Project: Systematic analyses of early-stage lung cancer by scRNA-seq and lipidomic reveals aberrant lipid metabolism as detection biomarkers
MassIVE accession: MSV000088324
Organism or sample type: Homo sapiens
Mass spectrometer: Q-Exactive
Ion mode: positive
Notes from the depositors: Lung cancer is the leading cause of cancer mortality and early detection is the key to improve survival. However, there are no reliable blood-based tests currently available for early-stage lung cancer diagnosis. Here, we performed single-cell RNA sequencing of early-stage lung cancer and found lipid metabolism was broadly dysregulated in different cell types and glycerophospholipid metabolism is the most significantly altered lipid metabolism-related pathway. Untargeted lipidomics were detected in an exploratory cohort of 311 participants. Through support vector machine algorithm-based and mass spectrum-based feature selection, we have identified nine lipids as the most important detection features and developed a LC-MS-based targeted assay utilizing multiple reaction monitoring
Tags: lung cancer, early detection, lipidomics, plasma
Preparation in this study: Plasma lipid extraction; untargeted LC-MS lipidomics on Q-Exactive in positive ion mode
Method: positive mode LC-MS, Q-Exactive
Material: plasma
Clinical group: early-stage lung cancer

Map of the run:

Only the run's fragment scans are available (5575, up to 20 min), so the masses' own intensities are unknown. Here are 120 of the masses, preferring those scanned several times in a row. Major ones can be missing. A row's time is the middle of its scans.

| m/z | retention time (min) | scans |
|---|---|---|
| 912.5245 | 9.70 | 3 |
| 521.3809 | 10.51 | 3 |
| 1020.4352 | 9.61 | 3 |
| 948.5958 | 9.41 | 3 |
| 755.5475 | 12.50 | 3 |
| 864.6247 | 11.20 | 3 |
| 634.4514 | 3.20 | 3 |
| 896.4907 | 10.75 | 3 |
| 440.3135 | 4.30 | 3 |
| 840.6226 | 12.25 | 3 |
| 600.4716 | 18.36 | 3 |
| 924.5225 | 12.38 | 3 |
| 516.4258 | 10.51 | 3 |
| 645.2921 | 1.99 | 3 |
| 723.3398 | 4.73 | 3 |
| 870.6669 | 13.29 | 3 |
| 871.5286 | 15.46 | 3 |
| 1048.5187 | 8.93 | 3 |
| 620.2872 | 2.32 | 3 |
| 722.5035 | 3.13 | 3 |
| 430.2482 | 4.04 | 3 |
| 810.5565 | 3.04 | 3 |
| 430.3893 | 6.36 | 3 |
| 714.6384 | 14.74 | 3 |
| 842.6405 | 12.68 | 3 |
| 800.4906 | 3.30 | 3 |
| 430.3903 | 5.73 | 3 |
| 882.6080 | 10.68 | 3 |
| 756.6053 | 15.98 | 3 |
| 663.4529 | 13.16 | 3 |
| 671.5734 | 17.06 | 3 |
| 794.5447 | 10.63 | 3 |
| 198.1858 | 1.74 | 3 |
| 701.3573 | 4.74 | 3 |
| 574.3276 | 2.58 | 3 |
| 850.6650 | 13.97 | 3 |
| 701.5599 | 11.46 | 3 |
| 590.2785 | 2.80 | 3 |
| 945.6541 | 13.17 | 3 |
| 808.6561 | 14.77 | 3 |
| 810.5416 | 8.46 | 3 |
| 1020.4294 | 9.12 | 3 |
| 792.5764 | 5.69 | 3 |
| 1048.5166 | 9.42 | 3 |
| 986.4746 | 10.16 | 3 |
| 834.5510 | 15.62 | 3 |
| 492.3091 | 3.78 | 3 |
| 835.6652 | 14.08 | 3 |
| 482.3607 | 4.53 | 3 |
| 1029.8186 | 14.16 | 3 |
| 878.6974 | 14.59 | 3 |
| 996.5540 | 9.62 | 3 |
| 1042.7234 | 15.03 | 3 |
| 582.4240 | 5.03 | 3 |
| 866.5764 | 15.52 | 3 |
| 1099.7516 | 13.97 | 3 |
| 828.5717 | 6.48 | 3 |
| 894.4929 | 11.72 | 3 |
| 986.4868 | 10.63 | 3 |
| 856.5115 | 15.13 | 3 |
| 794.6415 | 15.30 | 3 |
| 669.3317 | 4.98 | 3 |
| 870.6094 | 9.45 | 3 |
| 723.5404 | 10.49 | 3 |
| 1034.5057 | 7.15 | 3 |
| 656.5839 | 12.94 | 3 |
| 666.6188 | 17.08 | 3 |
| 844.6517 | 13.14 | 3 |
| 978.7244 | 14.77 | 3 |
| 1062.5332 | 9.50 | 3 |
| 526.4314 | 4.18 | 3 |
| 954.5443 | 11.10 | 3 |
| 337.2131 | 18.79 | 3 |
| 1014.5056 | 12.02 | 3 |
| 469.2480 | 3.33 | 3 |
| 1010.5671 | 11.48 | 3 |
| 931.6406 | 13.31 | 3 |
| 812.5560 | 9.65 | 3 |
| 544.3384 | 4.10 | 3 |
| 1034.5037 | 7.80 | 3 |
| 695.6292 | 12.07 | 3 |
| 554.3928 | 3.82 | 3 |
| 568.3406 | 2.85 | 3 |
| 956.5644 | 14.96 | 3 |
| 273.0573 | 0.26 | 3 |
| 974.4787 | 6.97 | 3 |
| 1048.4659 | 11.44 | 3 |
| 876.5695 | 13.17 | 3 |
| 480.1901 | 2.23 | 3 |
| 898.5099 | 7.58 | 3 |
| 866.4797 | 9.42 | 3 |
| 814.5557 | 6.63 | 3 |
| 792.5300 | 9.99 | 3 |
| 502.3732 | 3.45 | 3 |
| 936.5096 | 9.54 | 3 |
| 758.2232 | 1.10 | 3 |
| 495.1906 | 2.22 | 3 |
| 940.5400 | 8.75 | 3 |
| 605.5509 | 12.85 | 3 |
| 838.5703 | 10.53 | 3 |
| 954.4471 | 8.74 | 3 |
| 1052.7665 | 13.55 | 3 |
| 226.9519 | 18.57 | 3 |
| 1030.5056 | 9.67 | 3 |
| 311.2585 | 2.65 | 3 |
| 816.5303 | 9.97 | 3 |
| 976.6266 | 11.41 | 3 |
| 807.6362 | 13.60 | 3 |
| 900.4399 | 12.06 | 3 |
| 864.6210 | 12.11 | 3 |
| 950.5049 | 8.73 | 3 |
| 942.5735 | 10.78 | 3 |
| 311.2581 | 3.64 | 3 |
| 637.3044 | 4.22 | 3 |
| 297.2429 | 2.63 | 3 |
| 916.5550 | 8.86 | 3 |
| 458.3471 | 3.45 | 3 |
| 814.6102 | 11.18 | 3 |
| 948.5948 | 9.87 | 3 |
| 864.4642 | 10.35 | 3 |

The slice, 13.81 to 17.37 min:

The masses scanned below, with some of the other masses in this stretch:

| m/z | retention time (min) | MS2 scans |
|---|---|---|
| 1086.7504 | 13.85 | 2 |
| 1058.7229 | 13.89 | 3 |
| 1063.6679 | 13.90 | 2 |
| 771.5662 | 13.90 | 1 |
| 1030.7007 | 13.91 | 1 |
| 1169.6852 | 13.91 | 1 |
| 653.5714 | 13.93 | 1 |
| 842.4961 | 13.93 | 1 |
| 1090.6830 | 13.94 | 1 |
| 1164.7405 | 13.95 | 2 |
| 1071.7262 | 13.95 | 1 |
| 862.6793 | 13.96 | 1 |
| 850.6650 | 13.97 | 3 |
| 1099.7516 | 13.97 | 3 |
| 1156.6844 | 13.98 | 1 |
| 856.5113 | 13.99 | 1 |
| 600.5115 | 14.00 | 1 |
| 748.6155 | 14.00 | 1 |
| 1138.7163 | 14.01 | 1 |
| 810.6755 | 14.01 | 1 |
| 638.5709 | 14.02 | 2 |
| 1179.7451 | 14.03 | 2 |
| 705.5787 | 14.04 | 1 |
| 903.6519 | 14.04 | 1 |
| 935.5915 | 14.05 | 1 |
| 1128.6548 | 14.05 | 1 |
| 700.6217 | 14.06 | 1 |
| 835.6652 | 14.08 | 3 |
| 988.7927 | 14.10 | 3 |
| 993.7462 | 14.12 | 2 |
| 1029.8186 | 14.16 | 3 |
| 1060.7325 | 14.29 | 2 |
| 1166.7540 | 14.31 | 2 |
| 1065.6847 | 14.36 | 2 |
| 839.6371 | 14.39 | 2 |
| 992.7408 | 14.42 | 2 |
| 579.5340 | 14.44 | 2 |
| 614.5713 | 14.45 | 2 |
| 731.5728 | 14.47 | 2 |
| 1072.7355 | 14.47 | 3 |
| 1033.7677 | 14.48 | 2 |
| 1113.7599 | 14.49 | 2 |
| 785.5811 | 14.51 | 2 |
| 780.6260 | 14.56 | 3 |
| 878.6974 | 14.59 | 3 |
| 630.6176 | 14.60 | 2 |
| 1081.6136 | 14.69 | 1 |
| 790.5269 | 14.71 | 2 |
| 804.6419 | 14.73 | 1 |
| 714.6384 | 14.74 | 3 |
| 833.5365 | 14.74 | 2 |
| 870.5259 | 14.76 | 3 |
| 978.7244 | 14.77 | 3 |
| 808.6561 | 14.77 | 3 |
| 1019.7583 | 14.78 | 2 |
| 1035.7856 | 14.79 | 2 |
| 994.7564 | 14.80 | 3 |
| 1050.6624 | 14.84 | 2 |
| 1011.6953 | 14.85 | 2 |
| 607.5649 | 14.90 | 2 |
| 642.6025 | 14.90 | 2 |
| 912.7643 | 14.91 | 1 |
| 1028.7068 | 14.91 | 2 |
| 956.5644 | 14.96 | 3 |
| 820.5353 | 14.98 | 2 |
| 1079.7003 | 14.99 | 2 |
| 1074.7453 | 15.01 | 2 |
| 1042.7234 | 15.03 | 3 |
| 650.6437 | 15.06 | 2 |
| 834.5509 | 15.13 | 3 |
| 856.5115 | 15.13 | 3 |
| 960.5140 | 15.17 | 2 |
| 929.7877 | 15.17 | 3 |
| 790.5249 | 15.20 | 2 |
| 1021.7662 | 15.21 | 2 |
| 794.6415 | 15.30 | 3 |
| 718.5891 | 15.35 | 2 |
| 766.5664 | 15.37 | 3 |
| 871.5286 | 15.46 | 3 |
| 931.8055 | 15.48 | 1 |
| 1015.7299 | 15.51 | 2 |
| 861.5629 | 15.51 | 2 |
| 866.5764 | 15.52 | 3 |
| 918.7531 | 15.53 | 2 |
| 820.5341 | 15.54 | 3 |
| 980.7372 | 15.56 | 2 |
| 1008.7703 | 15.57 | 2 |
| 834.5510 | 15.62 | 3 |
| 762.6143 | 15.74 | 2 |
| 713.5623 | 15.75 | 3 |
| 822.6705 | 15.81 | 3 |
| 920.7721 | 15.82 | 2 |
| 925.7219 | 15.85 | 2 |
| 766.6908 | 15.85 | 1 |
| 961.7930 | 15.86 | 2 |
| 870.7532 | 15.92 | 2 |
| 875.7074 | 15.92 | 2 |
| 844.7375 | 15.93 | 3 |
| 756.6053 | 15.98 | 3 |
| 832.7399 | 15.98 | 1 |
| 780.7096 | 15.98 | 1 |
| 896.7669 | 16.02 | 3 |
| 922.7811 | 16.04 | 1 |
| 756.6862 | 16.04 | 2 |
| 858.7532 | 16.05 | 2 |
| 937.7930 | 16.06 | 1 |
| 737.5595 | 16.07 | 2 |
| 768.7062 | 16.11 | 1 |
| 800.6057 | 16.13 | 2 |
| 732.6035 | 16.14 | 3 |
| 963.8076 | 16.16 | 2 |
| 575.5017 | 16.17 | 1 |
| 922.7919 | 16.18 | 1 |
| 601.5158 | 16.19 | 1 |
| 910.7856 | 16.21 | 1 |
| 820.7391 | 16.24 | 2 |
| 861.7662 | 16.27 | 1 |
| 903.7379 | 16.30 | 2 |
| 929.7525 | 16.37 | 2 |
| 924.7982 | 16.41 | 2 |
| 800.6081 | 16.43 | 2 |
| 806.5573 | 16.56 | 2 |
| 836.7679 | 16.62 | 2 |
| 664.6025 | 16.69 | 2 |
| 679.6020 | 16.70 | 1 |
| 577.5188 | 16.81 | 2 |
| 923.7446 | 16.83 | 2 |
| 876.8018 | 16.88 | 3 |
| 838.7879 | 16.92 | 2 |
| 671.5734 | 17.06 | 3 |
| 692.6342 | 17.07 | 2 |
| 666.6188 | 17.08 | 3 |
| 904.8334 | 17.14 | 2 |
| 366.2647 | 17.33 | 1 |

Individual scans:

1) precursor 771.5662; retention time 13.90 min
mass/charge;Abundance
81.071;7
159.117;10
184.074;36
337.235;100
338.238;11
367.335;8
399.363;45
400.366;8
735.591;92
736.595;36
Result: Precursor loses HCl to 735.591. Fragments with one fitting formula: 159.117 C12H15+, 81.071 C6H9+.

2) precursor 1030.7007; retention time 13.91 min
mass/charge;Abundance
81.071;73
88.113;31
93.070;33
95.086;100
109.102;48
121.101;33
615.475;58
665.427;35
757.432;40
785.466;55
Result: Fragments with one fitting formula: 121.101 C9H13+, 109.102 C8H13+, 95.086 C7H11+, 93.070 C7H9+, 88.113 C5H14N+, 81.071 C6H9+.

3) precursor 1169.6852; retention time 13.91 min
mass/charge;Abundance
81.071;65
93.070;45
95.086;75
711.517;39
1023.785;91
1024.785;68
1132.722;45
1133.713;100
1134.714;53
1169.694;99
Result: Precursor loses HCl to 1133.713. Fragments with one fitting formula: 95.086 C7H11+, 93.070 C7H9+, 81.071 C6H9+.

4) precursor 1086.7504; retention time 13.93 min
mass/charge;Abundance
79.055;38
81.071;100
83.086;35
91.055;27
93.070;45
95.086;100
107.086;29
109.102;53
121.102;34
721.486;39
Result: Fragments with one fitting formula: 121.102 C9H13+, 109.102 C8H13+, 107.086 C8H11+, 95.086 C7H11+, 93.070 C7H9+, 91.055 C7H7+, 83.086 C6H11+, 81.071 C6H9+, 79.055 C6H7+. Commonly read as 91.055 (benzyl or tropylium), though other structures fit.

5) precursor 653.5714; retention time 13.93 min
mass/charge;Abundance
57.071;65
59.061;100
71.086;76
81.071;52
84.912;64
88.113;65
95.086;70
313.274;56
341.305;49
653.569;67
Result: Ion formula probably C40H77O6+.
Annotated peaks: 57.071 = C4H9+; 71.086 = C5H11+; 81.071 = C6H9+; 95.086 = C7H11+; 313.274 = C19H37O3+; 341.305 = C21H41O3+; 653.569 = precursor

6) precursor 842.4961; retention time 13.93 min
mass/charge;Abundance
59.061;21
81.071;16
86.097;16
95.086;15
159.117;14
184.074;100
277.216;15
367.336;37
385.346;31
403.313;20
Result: Fragments with one fitting formula: 159.117 C12H15+, 95.086 C7H11+, 86.097 C5H12N+, 81.071 C6H9+, 59.061 C2H7N2+.

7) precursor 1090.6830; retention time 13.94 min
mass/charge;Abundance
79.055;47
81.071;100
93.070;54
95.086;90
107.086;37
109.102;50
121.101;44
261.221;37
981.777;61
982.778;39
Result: Fragments with one fitting formula: 121.101 C9H13+, 109.102 C8H13+, 107.086 C8H11+, 95.086 C7H11+, 93.070 C7H9+, 81.071 C6H9+, 79.055 C6H7+.

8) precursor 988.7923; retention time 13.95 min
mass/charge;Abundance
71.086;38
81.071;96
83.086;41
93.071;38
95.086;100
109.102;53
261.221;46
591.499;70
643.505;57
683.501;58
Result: Fragments with one fitting formula: 109.102 C8H13+, 95.086 C7H11+, 93.071 C7H9+, 83.086 C6H11+, 81.071 C6H9+, 71.086 C5H11+.

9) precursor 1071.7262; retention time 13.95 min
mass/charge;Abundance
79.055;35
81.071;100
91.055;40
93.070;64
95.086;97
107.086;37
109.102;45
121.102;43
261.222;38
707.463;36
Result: Fragments with one fitting formula: 121.102 C9H13+, 109.102 C8H13+, 107.086 C8H11+, 95.086 C7H11+, 93.070 C7H9+, 91.055 C7H7+, 81.071 C6H9+, 79.055 C6H7+. Commonly read as 91.055 (benzyl or tropylium), though other structures fit.

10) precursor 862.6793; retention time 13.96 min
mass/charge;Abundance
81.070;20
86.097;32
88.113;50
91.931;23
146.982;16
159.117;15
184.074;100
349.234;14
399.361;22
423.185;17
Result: Ion formula probably C48H94N3NaO6P+. Another ion of the same compound would help confirm this.
Annotated peaks: 81.070 = C6H9+; 86.097 = C5H12N+; 88.113 = C5H14N+; 159.117 = C12H15+

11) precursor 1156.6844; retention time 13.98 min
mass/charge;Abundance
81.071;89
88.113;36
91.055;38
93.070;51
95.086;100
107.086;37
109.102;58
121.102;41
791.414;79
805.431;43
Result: Fragments with one fitting formula: 121.102 C9H13+, 109.102 C8H13+, 107.086 C8H11+, 95.086 C7H11+, 93.070 C7H9+, 91.055 C7H7+, 88.113 C5H14N+, 81.071 C6H9+. Commonly read as 91.055 (benzyl or tropylium), though other structures fit.

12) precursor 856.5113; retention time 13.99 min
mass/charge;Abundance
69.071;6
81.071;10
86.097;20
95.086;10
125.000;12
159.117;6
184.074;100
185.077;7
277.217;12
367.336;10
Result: Fragments with one fitting formula: 159.117 C12H15+, 95.086 C7H11+, 86.097 C5H12N+, 81.071 C6H9+, 69.071 C5H9+.

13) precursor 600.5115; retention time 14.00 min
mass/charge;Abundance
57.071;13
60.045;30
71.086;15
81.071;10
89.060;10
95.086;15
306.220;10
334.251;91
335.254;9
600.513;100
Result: Ion formula probably C37H71KNO2+. Another ion of the same compound would help confirm this.
Annotated peaks: 57.071 = C4H9+; 60.045 = C2H6NO+; 71.086 = C5H11+; 81.071 = C6H9+; 95.086 = C7H11+; 306.220 = C17H33KNO+; 334.251 = C19H37KNO+; 600.513 = precursor

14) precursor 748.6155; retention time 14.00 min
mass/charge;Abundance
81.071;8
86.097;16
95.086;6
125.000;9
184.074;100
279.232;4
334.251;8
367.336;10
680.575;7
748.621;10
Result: [M+H]+ of PC O-34:0, C42H86NO7P.
Annotated peaks: 81.071 = C6H9+; 86.097 = C5H12N+; 95.086 = C7H11+; 125.000 = C2H6O4P+; 279.232 = C18H31O2+; 334.251 = C17H37NO3P+; 367.336 = C27H43+; 680.575 = C41H79NO4P+; 748.621 = precursor

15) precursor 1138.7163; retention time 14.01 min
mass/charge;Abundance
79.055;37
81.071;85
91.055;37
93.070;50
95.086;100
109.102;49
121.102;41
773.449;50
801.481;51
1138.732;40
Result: Fragments with one fitting formula: 121.102 C9H13+, 109.102 C8H13+, 95.086 C7H11+, 93.070 C7H9+, 91.055 C7H7+, 81.071 C6H9+, 79.055 C6H7+. Commonly read as 91.055 (benzyl or tropylium), though other structures fit.

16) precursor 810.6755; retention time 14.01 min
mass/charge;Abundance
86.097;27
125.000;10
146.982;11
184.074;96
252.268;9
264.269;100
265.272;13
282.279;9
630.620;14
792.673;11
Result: Fragments with one fitting formula: 86.097 C5H12N+.

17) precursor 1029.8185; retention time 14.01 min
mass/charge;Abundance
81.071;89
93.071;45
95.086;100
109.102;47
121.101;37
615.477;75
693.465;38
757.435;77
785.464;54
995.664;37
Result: Fragments with one fitting formula: 121.101 C9H13+, 109.102 C8H13+, 95.086 C7H11+, 93.071 C7H9+, 81.071 C6H9+.

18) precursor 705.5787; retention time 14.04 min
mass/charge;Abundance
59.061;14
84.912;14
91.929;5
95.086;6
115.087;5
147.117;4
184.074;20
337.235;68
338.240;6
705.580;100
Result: Fragments with one fitting formula: 147.117 C11H15+, 115.087 C5H11N2O+, 95.086 C7H11+, 59.061 C2H7N2+.

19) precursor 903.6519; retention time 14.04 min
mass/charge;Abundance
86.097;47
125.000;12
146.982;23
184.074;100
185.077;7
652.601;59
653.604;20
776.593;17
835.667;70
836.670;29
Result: Fragments with one fitting formula: 86.097 C5H12N+.

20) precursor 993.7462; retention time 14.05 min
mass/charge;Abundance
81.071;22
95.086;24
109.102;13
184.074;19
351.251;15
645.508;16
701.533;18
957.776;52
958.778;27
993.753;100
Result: Precursor loses HCl to 957.776. Fragments with one fitting formula: 109.102 C8H13+, 95.086 C7H11+, 81.071 C6H9+.

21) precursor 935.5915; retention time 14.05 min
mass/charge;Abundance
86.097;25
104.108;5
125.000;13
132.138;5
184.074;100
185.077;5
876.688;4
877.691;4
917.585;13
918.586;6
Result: Precursor loses H2O to 917.585. Fragments with one fitting formula: 104.108 C5H14NO+, 86.097 C5H12N+.

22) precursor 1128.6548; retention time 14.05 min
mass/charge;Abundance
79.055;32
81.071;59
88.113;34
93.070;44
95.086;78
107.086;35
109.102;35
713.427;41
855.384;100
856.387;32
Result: Fragments with one fitting formula: 109.102 C8H13+, 107.086 C8H11+, 95.086 C7H11+, 93.070 C7H9+, 88.113 C5H14N+, 81.071 C6H9+, 79.055 C6H7+.

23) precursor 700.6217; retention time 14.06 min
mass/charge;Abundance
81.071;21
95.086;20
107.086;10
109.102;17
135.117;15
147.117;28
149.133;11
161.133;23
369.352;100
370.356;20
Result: C45H82NO4+; most likely C45H78O4 as [M+NH4]+. No structure assigned.
Annotated peaks: 81.071 = C6H9+; 95.086 = C7H11+; 107.086 = C8H11+; 109.102 = C8H13+; 135.117 = C10H15+; 147.117 = C11H15+; 149.133 = C11H17+; 161.133 = C12H17+; 369.352 = C27H45+

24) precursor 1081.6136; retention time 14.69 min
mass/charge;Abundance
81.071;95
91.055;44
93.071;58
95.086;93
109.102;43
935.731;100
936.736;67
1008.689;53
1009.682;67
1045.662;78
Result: Fragments with one fitting formula: 109.102 C8H13+, 95.086 C7H11+, 93.071 C7H9+, 91.055 C7H7+, 81.071 C6H9+. Commonly read as 91.055 (benzyl or tropylium), though other structures fit.

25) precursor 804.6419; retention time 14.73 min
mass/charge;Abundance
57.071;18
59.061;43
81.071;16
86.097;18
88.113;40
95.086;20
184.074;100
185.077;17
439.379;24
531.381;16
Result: Fragments with one fitting formula: 95.086 C7H11+, 88.113 C5H14N+, 86.097 C5H12N+, 81.071 C6H9+, 59.061 C2H7N2+, 57.071 C4H9+.

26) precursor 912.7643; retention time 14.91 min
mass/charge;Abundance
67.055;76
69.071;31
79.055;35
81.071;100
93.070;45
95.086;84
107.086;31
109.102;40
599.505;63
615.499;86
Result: Ion formula C57H102NO7+; adduct and structure open. Likely class: Glycerolipids.
Annotated peaks: 67.055 = C5H7+; 69.071 = C5H9+; 79.055 = C6H7+; 81.071 = C6H9+; 93.070 = C7H9+; 95.086 = C7H11+; 107.086 = C8H11+; 109.102 = C8H13+; 599.505 = C39H67O4+; 615.499 = C39H67O5+

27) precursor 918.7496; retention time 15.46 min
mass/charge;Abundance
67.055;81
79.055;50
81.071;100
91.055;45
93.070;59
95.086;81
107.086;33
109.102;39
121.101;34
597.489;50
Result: Ion formula C59H100NO6+; adduct and structure open.
Annotated peaks: 67.055 = C5H7+; 79.055 = C6H7+; 81.071 = C6H9+; 91.055 = C7H7+; 93.070 = C7H9+; 95.086 = C7H11+; 107.086 = C8H11+; 109.102 = C8H13+; 121.101 = C9H13+; 597.489 = C39H65O4+

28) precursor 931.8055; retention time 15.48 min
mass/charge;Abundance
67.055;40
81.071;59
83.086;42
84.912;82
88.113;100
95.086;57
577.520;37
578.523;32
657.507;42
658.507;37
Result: Ion formula C57H107N2O7+; adduct and structure open. Another ion of the same compound would help confirm this.
Annotated peaks: 67.055 = C5H7+; 81.071 = C6H9+; 83.086 = C6H11+; 88.113 = C5H14N+; 95.086 = C7H11+

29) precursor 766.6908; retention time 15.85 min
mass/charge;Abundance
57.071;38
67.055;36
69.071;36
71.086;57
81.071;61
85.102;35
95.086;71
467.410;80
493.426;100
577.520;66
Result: Ion formula C47H92NO6+; adduct and structure open. Likely class: Glycerolipids.
Annotated peaks: 57.071 = C4H9+; 67.055 = C5H7+; 69.071 = C5H9+; 71.086 = C5H11+; 81.071 = C6H9+; 85.102 = C6H13+; 95.086 = C7H11+; 467.410 = C29H55O4+; 493.426 = C31H57O4+; 577.520 = C37H69O4+ (loss of C10H23NO2)

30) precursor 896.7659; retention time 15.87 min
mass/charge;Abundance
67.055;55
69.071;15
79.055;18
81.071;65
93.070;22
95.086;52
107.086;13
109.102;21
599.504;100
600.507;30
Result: triacylglycerol; TG 54:6; C57H98O6; [M+NH4]+.
Annotated peaks: 67.055 = C5H7+; 69.071 = C5H9+; 79.055 = C6H7+; 81.071 = C6H9+; 93.070 = C7H9+; 95.086 = C7H11+; 107.086 = C8H11+; 109.102 = C8H13+; 599.504 = C39H67O4+

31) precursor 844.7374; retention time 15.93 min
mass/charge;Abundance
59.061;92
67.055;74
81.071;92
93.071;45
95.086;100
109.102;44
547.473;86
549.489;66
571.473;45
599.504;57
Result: Lipid: TG 50:4 (C53H94O6, [M+NH4]+).
Annotated peaks: 67.055 = C5H7+; 81.071 = C6H9+; 93.071 = C7H9+; 95.086 = C7H11+; 109.102 = C8H13+; 547.473 = C35H63O4+; 549.489 = C35H65O4+; 571.473 = C37H63O4+; 599.504 = C39H67O4+

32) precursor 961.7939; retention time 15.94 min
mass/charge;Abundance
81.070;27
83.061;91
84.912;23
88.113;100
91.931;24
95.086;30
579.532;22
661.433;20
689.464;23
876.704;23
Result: Ion formula C61H105N2O6+; adduct and structure open. Another ion of the same compound would help confirm this.
Annotated peaks: 81.070 = C6H9+; 83.061 = C4H7N2+; 88.113 = C5H14N+; 95.086 = C7H11+; 876.704 = C56H94NO6+ (loss of C5H11N)

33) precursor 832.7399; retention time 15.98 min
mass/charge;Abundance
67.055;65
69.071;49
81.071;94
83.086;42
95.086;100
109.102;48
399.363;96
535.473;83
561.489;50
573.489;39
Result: Ion formula C52H98NO6+; adduct and structure open.
Annotated peaks: 67.055 = C5H7+; 69.071 = C5H9+; 81.071 = C6H9+; 83.086 = C6H11+; 95.086 = C7H11+; 109.102 = C8H13+; 399.363 = C28H47O+; 535.473 = C34H63O4+; 561.489 = C36H65O4+; 573.489 = C37H65O4+

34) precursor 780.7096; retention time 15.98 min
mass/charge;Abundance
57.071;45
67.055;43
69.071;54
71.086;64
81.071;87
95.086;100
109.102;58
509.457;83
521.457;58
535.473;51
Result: Level 3: TG 45:1 | C48H90O6 | [M+NH4]+.
Annotated peaks: 57.071 = C4H9+; 67.055 = C5H7+; 69.071 = C5H9+; 71.086 = C5H11+; 81.071 = C6H9+; 95.086 = C7H11+; 109.102 = C8H13+; 509.457 = C32H61O4+; 521.457 = C33H61O4+; 535.473 = C34H63O4+

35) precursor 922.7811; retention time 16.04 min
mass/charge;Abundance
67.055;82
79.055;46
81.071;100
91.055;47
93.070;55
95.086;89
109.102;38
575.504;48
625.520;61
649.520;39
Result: Lipid: TG 56:7 (C59H100O6, [M+NH4]+).
Annotated peaks: 67.055 = C5H7+; 79.055 = C6H7+; 81.071 = C6H9+; 91.055 = C7H7+; 93.070 = C7H9+; 95.086 = C7H11+; 109.102 = C8H13+; 575.504 = C37H67O4+; 625.520 = C41H69O4+; 649.520 = C43H69O4+

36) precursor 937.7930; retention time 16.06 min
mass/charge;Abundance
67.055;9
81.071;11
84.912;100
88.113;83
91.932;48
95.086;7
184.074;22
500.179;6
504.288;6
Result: Fragments with one fitting formula: 95.086 C7H11+, 88.113 C5H14N+, 81.071 C6H9+, 67.055 C5H7+.

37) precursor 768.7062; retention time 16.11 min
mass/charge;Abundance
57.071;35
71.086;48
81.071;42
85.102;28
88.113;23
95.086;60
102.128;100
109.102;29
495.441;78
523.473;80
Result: Ion formula C47H94NO6+; adduct and structure open. Likely class: Glycerolipids.
Annotated peaks: 57.071 = C4H9+; 71.086 = C5H11+; 81.071 = C6H9+; 85.102 = C6H13+; 95.086 = C7H11+; 109.102 = C8H13+; 495.441 = C31H59O4+; 523.473 = C33H63O4+

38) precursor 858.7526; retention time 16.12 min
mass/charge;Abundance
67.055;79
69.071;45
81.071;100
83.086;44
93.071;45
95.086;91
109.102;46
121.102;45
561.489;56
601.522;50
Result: [M+NH4]+ of TG 51:4, C54H96O6 (rule-based lipid annotation). Only the total of carbons and double bonds is known.
Annotated peaks: 67.055 = C5H7+; 69.071 = C5H9+; 81.071 = C6H9+; 83.086 = C6H11+; 93.071 = C7H9+; 95.086 = C7H11+; 109.102 = C8H13+; 121.102 = C9H13+; 561.489 = C36H65O4+; 601.522 = C39H69O4+

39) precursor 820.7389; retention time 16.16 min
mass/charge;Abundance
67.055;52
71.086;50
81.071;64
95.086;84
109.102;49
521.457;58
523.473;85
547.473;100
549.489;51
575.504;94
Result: Level 3: TG 48:2 | C51H94O6 | [M+NH4]+.
Annotated peaks: 67.055 = C5H7+; 71.086 = C5H11+; 81.071 = C6H9+; 95.086 = C7H11+; 109.102 = C8H13+; 521.457 = C33H61O4+; 523.473 = C33H63O4+; 547.473 = C35H63O4+; 549.489 = C35H65O4+; 575.504 = C37H67O4+

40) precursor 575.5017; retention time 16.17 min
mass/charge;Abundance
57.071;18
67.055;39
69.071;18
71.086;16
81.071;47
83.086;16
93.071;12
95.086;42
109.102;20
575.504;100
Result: Ion formula C37H67O4+; adduct and structure open. Likely class: Glycerolipids.
Annotated peaks: 57.071 = C4H9+; 67.055 = C5H7+; 69.071 = C5H9+; 71.086 = C5H11+; 81.071 = C6H9+; 83.086 = C6H11+; 93.071 = C7H9+; 95.086 = C7H11+; 109.102 = C8H13+; 575.504 = precursor

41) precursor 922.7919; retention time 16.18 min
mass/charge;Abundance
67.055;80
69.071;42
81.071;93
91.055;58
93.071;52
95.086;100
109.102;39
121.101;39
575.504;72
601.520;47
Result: Ion formula probably C59H104NO6+.
Annotated peaks: 67.055 = C5H7+; 69.071 = C5H9+; 81.071 = C6H9+; 91.055 = C7H7+; 93.071 = C7H9+; 95.086 = C7H11+; 109.102 = C8H13+; 121.101 = C9H13+; 575.504 = C37H67O4+; 601.520 = C39H69O4+

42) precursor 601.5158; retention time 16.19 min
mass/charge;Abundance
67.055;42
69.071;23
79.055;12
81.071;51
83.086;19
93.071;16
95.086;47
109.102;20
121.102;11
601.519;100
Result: C39H69O4+; most likely C39H70O5 as [M+H-H2O]+. No structure assigned. Likely class: Glycerolipids.
Annotated peaks: 67.055 = C5H7+; 69.071 = C5H9+; 79.055 = C6H7+; 81.071 = C6H9+; 83.086 = C6H11+; 93.071 = C7H9+; 95.086 = C7H11+; 109.102 = C8H13+; 121.102 = C9H13+; 601.519 = precursor

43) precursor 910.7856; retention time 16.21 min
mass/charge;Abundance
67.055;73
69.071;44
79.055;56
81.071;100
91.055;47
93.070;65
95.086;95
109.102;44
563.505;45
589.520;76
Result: Ion formula C58H104NO6+; adduct and structure open. Likely class: Glycerolipids.
Annotated peaks: 67.055 = C5H7+; 69.071 = C5H9+; 79.055 = C6H7+; 81.071 = C6H9+; 91.055 = C7H7+; 93.070 = C7H9+; 95.086 = C7H11+; 109.102 = C8H13+; 563.505 = C36H67O4+; 589.520 = C38H69O4+

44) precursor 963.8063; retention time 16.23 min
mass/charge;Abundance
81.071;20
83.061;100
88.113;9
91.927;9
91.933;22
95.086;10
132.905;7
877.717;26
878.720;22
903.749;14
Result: Ion formula probably C61H107N2O6+. Another ion of the same compound would help confirm this.
Annotated peaks: 81.071 = C6H9+; 83.061 = C4H7N2+; 88.113 = C5H14N+; 95.086 = C7H11+; 877.717 = C56H95NO6+•; 878.720 = C56H96NO6+ (loss of C5H11N); 903.749 = C59H99O6+ (loss of C2H8N2)

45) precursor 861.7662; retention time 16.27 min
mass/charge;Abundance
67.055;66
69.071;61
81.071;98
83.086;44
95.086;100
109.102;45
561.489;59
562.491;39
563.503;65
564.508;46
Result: Ion formula C53H101N2O6+; adduct and structure open. Another ion of the same compound would help confirm this.
Annotated peaks: 67.055 = C5H7+; 69.071 = C5H9+; 81.071 = C6H9+; 83.086 = C6H11+; 95.086 = C7H11+; 109.102 = C8H13+

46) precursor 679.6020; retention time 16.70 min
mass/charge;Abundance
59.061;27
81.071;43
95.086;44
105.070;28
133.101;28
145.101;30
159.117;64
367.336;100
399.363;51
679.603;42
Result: Ion formula C46H79O3+; adduct and structure open. Another ion of the same compound would help confirm this.
Annotated peaks: 81.071 = C6H9+; 95.086 = C7H11+; 105.070 = C8H9+; 133.101 = C10H13+; 145.101 = C11H13+; 159.117 = C12H15+; 367.336 = C27H43+; 399.363 = C28H47O+; 679.603 = precursor

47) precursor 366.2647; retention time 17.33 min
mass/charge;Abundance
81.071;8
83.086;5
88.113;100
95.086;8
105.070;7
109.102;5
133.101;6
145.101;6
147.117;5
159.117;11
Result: Tentative formulas, best first: C21H36NO4+, score 0.79. Assuming C21H36NO4+: peaks explained: 159.117 C12H15+, 147.117 C11H15+, 145.101 C11H13+, 133.101 C10H13+, 109.102 C8H13+, 105.070 C8H9+, 95.086 C7H11+, 88.113 C5H14N+, 83.086 C6H11+, 81.071 C6H9+.

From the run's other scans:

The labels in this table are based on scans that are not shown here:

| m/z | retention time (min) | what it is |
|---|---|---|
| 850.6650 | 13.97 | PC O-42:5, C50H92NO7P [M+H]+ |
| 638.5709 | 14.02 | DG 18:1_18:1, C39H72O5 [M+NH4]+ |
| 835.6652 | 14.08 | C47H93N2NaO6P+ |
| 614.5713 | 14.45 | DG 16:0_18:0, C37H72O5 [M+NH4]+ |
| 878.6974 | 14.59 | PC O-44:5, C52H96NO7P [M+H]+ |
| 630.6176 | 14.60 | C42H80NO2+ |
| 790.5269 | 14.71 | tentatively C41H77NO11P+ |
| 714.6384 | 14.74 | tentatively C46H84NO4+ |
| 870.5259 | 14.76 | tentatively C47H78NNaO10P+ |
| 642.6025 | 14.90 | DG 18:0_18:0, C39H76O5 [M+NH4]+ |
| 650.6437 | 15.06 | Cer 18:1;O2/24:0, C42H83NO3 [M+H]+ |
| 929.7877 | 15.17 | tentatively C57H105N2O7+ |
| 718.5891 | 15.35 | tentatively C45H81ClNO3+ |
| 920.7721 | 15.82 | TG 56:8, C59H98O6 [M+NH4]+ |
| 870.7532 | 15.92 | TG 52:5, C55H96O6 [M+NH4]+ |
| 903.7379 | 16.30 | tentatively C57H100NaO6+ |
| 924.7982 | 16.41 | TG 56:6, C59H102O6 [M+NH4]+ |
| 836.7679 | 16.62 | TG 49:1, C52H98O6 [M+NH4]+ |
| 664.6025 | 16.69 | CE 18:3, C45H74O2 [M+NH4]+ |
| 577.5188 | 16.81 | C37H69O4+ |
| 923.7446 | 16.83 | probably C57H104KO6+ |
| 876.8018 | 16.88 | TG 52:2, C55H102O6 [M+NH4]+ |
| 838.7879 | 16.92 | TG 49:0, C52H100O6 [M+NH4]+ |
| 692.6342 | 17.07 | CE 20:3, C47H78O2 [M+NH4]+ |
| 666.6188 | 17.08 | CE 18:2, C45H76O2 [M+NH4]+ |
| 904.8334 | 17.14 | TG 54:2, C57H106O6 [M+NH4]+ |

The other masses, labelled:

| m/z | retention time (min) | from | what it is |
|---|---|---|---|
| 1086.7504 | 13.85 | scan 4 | unknown |
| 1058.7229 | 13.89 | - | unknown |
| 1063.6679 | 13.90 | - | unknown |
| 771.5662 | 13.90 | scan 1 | unknown |
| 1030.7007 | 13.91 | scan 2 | unknown |
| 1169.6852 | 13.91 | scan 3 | unknown |
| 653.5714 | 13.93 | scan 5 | tentatively C40H77O6+ |
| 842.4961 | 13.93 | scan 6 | unknown |
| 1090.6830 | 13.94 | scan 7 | unknown |
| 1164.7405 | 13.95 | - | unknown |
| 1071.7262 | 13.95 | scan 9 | unknown |
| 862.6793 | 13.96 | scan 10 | tentatively C48H94N3NaO6P+ |
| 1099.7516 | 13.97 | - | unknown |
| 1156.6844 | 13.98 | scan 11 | unknown |
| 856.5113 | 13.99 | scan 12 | unknown |
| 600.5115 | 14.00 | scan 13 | tentatively C37H71KNO2+ |
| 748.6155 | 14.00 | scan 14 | PC O-34:0, C42H86NO7P [M+H]+ |
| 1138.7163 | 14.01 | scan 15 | unknown |
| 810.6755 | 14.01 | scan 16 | unknown |
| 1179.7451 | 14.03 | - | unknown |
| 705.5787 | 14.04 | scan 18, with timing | probably [M+Na]+ of the molecule that gives 700.6217 (C45H78O4) |
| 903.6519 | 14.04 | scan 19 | unknown |
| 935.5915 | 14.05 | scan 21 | unknown |
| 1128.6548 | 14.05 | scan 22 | unknown |
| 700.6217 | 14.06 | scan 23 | probably C45H78O4 [M+NH4]+ |
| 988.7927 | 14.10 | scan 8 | unknown |
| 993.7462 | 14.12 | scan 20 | unknown |
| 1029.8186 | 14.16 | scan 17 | unknown |
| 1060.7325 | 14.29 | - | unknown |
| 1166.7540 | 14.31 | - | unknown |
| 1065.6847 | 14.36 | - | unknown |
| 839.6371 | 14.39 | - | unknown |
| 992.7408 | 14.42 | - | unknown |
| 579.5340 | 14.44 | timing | probably [M+H-H2O]+ of the molecule that gives 614.5713 (DG 16:0_18:0) |
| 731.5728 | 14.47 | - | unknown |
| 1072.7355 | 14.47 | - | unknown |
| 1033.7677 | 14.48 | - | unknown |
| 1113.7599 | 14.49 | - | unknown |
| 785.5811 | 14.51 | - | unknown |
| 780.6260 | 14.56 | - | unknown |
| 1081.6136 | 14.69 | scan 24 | unknown |
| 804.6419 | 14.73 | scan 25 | unknown |
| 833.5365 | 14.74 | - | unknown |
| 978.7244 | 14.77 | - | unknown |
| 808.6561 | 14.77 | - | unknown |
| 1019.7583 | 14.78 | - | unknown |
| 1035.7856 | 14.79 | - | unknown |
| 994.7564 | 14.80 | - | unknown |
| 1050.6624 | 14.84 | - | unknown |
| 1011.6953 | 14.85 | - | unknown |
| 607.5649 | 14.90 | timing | probably [M+H-H2O]+ of the molecule that gives 642.6025 (DG 18:0_18:0) |
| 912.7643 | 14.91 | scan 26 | C57H102NO7+ |
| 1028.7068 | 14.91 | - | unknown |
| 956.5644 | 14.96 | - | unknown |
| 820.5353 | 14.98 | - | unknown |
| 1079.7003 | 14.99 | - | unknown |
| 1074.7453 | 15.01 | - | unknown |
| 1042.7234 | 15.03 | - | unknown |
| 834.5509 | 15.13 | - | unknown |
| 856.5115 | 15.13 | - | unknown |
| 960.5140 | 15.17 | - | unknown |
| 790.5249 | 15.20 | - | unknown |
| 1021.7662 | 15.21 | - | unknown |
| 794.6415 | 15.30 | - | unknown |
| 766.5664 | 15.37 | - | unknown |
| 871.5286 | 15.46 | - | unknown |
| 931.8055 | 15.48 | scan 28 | probably C57H107N2O7+ |
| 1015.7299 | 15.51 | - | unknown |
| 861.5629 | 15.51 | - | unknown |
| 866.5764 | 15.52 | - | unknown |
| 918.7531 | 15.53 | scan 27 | C59H100NO6+ |
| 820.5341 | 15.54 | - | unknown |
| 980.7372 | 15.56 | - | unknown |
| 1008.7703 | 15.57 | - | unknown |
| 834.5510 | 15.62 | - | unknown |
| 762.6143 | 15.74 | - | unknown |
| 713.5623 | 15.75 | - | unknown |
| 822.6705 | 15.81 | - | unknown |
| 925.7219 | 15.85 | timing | probably [M+Na]+ of the molecule that gives 920.7721 (TG 56:8) |
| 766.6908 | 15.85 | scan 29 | C47H92NO6+ |
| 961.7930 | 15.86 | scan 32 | probably C61H105N2O6+ |
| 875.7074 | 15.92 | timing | probably [M+Na]+ of the molecule that gives 870.7532 (TG 52:5) |
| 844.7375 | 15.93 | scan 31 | TG 50:4, C53H94O6 [M+NH4]+ |
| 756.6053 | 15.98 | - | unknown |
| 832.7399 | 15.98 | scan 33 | C52H98NO6+ |
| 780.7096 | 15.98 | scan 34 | TG 45:1, C48H90O6 [M+NH4]+ |
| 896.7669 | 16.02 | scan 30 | TG 54:6, C57H98O6 [M+NH4]+ |
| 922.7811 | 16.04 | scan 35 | TG 56:7, C59H100O6 [M+NH4]+ |
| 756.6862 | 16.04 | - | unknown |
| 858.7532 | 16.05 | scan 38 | TG 51:4, C54H96O6 [M+NH4]+ |
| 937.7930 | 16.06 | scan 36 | unknown |
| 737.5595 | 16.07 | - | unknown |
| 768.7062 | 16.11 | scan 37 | C47H94NO6+ |
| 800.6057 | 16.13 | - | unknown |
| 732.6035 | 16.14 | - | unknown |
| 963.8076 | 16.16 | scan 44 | tentatively C61H107N2O6+ |
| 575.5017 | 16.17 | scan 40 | C37H67O4+ |
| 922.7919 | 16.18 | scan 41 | tentatively C59H104NO6+ |
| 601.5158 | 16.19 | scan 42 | probably C39H70O5 [M+H-H2O]+ |
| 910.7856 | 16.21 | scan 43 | C58H104NO6+ |
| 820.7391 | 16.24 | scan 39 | TG 48:2, C51H94O6 [M+NH4]+ |
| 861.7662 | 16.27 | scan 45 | probably C53H101N2O6+ |
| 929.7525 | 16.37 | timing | probably [M+Na]+ of the molecule that gives 924.7982 (TG 56:6) |
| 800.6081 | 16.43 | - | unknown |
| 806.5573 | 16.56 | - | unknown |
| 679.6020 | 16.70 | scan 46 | probably C46H79O3+ |
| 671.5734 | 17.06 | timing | probably [M+Na]+ of the molecule that gives 666.6188 (CE 18:2) |
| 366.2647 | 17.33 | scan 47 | unknown |

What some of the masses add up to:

- At 14.06 min, 2 masses probably come from one molecule, C45H78O4: 700.6217 [M+NH4]+ and 705.5787 [M+Na]+.
- At 14.45 min, 2 masses probably come from one molecule, DG 16:0_18:0 (C37H72O5): 614.5713 [M+NH4]+ and 579.5340 [M+H-H2O]+.
- At 14.90 min, 2 masses probably come from one molecule, DG 18:0_18:0 (C39H76O5): 642.6025 [M+NH4]+ and 607.5649 [M+H-H2O]+.
- At 15.82 min, 2 masses probably come from one molecule, TG 56:8 (C59H98O6): 920.7721 [M+NH4]+ and 925.7219 [M+Na]+.
- At 15.92 min, 2 masses probably come from one molecule, TG 52:5 (C55H96O6): 870.7532 [M+NH4]+ and 875.7074 [M+Na]+.
- At 16.41 min, 2 masses probably come from one molecule, TG 56:6 (C59H102O6): 924.7982 [M+NH4]+ and 929.7525 [M+Na]+.
- At 17.08 min, 2 masses probably come from one molecule, CE 18:2 (C45H76O2): 666.6188 [M+NH4]+ and 671.5734 [M+Na]+.